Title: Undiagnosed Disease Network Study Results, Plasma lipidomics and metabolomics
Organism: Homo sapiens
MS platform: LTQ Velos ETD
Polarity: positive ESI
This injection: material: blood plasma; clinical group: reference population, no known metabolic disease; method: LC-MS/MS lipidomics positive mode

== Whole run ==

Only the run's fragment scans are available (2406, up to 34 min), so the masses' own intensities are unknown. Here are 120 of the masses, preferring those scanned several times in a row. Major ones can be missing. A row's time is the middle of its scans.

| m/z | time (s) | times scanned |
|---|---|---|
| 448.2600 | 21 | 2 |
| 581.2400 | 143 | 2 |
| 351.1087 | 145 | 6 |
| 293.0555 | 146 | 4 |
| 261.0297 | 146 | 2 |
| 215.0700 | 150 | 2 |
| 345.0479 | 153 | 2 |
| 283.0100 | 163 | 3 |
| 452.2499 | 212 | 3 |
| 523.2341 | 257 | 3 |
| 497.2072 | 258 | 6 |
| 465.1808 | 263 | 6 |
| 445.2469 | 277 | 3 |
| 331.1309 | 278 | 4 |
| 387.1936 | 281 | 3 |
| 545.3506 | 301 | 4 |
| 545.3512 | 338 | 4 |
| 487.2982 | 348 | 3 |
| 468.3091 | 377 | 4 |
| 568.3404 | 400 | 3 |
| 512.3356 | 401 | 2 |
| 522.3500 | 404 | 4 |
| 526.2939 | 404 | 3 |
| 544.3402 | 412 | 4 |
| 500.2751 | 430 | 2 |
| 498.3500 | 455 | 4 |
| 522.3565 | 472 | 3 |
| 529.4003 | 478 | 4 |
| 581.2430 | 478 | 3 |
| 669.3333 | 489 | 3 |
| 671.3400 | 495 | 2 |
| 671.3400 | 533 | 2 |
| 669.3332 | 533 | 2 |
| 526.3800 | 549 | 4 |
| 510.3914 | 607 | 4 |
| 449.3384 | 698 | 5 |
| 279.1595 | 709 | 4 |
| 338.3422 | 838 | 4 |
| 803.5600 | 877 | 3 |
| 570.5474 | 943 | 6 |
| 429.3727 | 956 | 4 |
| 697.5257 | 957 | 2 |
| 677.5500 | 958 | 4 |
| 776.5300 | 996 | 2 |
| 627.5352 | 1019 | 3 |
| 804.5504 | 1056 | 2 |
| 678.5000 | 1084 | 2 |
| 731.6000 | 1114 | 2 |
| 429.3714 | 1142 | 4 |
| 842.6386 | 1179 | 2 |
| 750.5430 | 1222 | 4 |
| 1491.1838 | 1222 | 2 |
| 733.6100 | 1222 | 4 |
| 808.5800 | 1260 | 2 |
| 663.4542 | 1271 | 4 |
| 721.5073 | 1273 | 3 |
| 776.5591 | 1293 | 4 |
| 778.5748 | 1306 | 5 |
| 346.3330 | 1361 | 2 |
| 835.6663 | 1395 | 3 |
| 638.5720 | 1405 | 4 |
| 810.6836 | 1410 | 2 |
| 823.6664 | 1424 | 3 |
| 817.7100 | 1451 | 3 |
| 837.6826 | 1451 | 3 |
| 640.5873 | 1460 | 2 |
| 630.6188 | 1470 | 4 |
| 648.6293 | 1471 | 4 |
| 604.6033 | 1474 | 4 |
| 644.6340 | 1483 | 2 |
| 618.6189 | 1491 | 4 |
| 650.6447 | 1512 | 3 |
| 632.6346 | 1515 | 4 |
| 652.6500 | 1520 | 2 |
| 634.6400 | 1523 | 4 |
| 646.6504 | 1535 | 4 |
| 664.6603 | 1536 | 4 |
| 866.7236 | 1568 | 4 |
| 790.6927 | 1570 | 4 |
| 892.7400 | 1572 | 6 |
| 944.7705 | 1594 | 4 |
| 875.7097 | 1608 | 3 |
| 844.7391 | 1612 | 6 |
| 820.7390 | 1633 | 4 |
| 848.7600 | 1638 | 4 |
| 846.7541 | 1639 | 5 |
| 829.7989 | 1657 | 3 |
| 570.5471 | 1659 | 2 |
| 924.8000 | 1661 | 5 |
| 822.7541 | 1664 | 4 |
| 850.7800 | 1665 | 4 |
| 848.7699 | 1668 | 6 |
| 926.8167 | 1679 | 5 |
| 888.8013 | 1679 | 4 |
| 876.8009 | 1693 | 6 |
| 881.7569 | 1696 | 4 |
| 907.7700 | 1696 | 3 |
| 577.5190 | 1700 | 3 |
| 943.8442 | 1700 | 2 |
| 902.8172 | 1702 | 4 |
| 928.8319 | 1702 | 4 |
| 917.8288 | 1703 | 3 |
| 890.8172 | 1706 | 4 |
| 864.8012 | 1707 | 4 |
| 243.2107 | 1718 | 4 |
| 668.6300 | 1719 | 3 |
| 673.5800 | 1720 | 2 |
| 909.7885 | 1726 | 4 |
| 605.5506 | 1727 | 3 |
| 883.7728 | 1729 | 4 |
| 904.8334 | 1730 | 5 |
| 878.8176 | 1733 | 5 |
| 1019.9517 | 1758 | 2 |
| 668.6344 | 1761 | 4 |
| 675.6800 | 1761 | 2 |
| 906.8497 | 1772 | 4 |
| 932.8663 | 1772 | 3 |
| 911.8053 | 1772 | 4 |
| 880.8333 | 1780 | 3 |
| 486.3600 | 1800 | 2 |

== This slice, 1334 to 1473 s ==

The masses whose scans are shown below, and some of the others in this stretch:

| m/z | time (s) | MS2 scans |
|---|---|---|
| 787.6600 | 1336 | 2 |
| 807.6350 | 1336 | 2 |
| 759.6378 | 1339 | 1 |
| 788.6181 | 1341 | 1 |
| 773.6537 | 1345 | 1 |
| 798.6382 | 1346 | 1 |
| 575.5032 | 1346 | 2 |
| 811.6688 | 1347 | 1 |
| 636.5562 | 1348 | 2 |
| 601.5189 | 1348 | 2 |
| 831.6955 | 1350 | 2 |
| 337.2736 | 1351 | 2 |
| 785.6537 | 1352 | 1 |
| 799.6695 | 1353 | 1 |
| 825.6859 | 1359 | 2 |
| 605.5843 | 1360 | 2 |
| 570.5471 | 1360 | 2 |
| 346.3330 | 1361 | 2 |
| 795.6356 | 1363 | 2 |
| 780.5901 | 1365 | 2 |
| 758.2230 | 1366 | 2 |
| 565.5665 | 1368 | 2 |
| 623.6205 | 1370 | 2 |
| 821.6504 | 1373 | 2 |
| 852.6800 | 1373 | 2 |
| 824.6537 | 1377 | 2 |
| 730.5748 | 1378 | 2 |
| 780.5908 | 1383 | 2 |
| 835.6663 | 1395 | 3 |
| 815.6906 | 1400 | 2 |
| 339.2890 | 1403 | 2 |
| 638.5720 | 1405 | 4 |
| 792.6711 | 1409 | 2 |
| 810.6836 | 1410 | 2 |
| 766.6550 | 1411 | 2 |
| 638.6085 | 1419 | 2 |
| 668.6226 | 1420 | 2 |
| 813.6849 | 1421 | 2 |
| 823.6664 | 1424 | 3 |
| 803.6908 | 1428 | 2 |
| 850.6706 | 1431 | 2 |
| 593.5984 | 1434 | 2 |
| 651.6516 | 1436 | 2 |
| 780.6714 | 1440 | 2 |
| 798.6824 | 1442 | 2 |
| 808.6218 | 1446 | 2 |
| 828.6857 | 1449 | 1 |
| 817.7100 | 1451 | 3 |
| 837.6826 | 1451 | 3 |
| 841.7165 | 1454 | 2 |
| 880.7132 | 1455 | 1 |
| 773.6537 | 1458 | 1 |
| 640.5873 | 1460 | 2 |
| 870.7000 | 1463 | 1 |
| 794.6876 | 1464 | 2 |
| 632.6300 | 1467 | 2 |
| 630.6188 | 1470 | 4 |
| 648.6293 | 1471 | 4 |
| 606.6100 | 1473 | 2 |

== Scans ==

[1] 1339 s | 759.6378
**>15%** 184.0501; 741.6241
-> Ion formula probably C43H88N2O6P+.
Peak formulas, by exact mass: 741.6241 C43H86N2O5P+ loss of H2O

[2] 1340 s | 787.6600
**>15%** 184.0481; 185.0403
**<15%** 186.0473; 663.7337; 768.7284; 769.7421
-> Ion formula probably C45H90N2O6P+. The selected precursor is its M+2 isotope peak.

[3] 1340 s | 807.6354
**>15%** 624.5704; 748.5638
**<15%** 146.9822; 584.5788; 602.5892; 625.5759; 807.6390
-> Tentatively the lipid SM 40:2;O2 (C45H89N2O6P, [M+Na]+).
Peak formulas, by exact mass: 807.6390 C45H89N2NaO6P+ (precursor) | 748.5638 C42H80NNaO6P+ loss of C3H9N | 146.9822 C2H5NaO4P+

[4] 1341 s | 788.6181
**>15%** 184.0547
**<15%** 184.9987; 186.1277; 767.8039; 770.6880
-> Ion formula probably C44H87NO8P+. Much of the strong signal is not assigned to this ion.

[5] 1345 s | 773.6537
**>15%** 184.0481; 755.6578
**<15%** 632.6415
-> Ion formula probably C44H90N2O6P+. This scan alone may not settle the call.

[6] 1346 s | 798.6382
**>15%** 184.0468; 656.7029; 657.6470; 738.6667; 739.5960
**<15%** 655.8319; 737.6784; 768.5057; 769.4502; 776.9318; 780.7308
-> Ion formula probably C46H89NO7P+. This scan alone may not settle the call.

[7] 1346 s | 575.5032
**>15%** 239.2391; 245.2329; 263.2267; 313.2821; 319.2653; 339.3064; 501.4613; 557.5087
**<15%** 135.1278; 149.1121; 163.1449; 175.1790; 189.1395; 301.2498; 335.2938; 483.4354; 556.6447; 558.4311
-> Ion formula probably C37H67O4+.

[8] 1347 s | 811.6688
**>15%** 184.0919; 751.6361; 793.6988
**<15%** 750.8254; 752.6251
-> Ion formula probably C47H92N2O6P+. This scan alone may not settle the call. Much of the strong signal is not assigned to this ion.

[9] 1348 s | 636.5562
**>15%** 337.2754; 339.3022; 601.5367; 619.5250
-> Ion formula probably C39H74NO5+.

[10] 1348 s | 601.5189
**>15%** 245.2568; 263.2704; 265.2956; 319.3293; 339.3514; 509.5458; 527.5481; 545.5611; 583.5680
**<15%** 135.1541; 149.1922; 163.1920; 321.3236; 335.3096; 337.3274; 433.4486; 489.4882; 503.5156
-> Ion formula probably C39H69O4+.

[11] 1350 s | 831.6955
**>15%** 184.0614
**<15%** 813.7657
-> Ion C47H96N2O7P+, likely [M+H]+ of C47H95N2O7P; structure open. This scan alone may not settle the call.
Peak formulas, by exact mass: 184.0614 C8H10NO4+

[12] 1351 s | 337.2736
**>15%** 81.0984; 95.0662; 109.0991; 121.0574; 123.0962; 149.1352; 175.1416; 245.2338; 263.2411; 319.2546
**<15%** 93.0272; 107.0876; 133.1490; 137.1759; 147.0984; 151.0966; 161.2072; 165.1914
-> Ion formula probably C21H37O3+. Much of the strong signal is not assigned to this ion.

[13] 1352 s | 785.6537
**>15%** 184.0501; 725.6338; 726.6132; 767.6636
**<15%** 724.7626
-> Likely the lipid SM 40:2;O2 (C45H89N2O6P, [M+H]+).
Peak formulas, by exact mass: 725.6338 C43H86N2O4P+ loss of C2H4O2

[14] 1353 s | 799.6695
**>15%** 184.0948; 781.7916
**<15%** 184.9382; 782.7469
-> Ion formula probably C46H92N2O6P+. This scan alone may not settle the call.

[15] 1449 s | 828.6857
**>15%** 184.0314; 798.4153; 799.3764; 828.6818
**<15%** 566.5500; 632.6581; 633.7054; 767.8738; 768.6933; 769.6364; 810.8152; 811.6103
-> Ion C48H95NO7P+, likely [M+H]+ of C48H94NO7P; structure open. This scan alone may not settle the call.

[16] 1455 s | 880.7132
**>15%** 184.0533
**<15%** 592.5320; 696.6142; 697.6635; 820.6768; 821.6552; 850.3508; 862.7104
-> Ion formula probably C52H99NO7P+. This scan alone may not settle the call.
Peak formulas, by exact mass: 862.7104 C52H97NO6P+ loss of H2O | 592.5320 C37H70NO4+

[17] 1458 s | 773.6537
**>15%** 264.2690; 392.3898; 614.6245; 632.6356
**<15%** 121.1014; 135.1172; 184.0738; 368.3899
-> Likely the lipid PE-Cer 42:1;O2 (C44H89N2O6P, [M+H]+).
Peak formulas, by exact mass: 632.6356 C42H82NO2+ loss of C2H8NO4P | 614.6245 C42H80NO+ | 392.3898 C26H50NO+ | 264.2690 C18H34N+ | 184.0738 C5H15NO4P+

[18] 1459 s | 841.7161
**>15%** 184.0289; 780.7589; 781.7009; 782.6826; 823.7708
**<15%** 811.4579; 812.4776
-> Likely the lipid SM 44:2;O2 (C49H97N2O6P, [M+H]+). This scan alone may not settle the call.
Peak formulas, by exact mass: 782.6826 C47H93NO5P+ loss of C2H5NO | 184.0289 C8H9O3P+•

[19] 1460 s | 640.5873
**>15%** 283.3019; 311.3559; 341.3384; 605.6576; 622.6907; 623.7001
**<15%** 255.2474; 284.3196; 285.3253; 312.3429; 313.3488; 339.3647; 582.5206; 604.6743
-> Ion formula probably C39H78NO5+.

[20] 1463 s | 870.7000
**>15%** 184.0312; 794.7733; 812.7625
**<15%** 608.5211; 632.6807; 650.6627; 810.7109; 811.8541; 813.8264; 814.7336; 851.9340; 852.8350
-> Ion formula probably C50H97NO8P+. This scan alone may not settle the call.

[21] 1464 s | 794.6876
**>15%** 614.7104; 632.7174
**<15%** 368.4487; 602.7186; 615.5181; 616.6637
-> Ion formula C48H92NO7+; adduct and structure open. This scan alone may not settle the call. Much of the strong signal is not assigned to this ion.

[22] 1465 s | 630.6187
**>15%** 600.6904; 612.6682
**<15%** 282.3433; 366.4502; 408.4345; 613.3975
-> Likely inorganic or metal-containing ion.

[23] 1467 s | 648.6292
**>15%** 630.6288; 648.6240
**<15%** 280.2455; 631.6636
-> Ion formula probably C42H82NO3+. Much of the strong signal is not assigned to this ion.

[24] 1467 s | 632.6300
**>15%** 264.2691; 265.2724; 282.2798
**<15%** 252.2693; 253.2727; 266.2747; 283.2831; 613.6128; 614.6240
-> Likely the lipid Cer 42:1;O2 (C42H83NO3, [M+H-H2O]+).
Peak formulas, by exact mass: 614.6240 C42H80NO+ loss of H2O | 282.2798 C18H36NO+ | 264.2691 C18H34N+ | 252.2693 C17H34N+

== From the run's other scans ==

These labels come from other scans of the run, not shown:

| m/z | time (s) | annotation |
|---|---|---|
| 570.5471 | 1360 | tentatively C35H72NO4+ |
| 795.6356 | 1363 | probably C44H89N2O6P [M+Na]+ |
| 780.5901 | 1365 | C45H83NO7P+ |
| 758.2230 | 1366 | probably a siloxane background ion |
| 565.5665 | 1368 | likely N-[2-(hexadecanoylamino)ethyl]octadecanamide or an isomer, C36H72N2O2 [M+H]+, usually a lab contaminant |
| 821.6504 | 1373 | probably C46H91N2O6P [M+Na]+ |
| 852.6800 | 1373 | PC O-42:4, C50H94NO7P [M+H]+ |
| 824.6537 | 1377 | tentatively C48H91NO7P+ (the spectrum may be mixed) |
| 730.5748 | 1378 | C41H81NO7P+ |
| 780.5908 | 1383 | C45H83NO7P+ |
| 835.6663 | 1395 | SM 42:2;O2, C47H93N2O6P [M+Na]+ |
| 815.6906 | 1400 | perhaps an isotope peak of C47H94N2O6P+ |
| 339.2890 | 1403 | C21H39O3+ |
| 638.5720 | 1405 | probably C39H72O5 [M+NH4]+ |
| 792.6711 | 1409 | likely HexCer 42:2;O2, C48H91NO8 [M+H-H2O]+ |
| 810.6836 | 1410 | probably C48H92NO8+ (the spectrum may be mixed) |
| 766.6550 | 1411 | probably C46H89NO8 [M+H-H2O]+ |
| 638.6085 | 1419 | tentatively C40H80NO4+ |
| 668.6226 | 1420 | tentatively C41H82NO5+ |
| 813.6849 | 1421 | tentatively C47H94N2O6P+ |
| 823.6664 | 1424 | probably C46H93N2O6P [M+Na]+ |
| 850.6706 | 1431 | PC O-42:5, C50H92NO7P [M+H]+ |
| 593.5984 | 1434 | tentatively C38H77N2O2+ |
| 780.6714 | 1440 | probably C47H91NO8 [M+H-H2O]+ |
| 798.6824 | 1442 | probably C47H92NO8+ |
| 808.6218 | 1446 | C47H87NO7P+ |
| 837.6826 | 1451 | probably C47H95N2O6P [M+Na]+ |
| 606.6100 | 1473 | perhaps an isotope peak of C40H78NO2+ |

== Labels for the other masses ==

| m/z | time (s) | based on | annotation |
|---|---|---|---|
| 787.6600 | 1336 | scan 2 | perhaps an isotope peak of C45H90N2O6P+ |
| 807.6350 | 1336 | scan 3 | tentatively SM 40:2;O2, C45H89N2O6P [M+Na]+ |
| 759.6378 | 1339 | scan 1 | tentatively C43H88N2O6P+ |
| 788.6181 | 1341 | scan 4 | tentatively C44H87NO8P+ (the spectrum may be mixed) |
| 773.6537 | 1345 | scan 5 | tentatively C44H90N2O6P+ |
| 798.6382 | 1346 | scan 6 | tentatively C46H89NO7P+ |
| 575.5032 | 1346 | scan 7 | tentatively C37H67O4+ |
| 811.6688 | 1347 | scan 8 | tentatively C47H92N2O6P+ (the spectrum may be mixed) |
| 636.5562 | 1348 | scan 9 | tentatively C39H74NO5+ |
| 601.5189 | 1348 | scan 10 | tentatively C39H69O4+ |
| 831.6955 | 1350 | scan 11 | probably C47H95N2O7P [M+H]+ |
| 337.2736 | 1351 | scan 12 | tentatively C21H37O3+ (the spectrum may be mixed) |
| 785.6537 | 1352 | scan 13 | likely SM 40:2;O2, C45H89N2O6P [M+H]+ |
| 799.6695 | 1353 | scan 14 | tentatively C46H92N2O6P+ |
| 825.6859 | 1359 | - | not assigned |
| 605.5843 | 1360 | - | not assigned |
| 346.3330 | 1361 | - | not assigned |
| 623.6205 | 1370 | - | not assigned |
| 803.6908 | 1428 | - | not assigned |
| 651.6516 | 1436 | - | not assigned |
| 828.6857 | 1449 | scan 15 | probably C48H94NO7P [M+H]+ |
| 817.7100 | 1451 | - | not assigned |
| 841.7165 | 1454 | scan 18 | likely SM 44:2;O2, C49H97N2O6P [M+H]+ |
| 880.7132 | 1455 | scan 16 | tentatively C52H99NO7P+ |
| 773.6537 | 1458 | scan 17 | likely PE-Cer 42:1;O2, C44H89N2O6P [M+H]+ |
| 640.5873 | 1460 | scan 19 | tentatively C39H78NO5+ |
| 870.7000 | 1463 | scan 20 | tentatively C50H97NO8P+ |
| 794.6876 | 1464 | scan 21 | probably C48H92NO7+ (the spectrum may be mixed) |
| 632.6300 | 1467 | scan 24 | likely Cer 42:1;O2, C42H83NO3 [M+H-H2O]+ |
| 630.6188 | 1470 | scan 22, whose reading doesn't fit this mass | not assigned |
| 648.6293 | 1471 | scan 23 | tentatively C42H82NO3+ (the spectrum may be mixed) |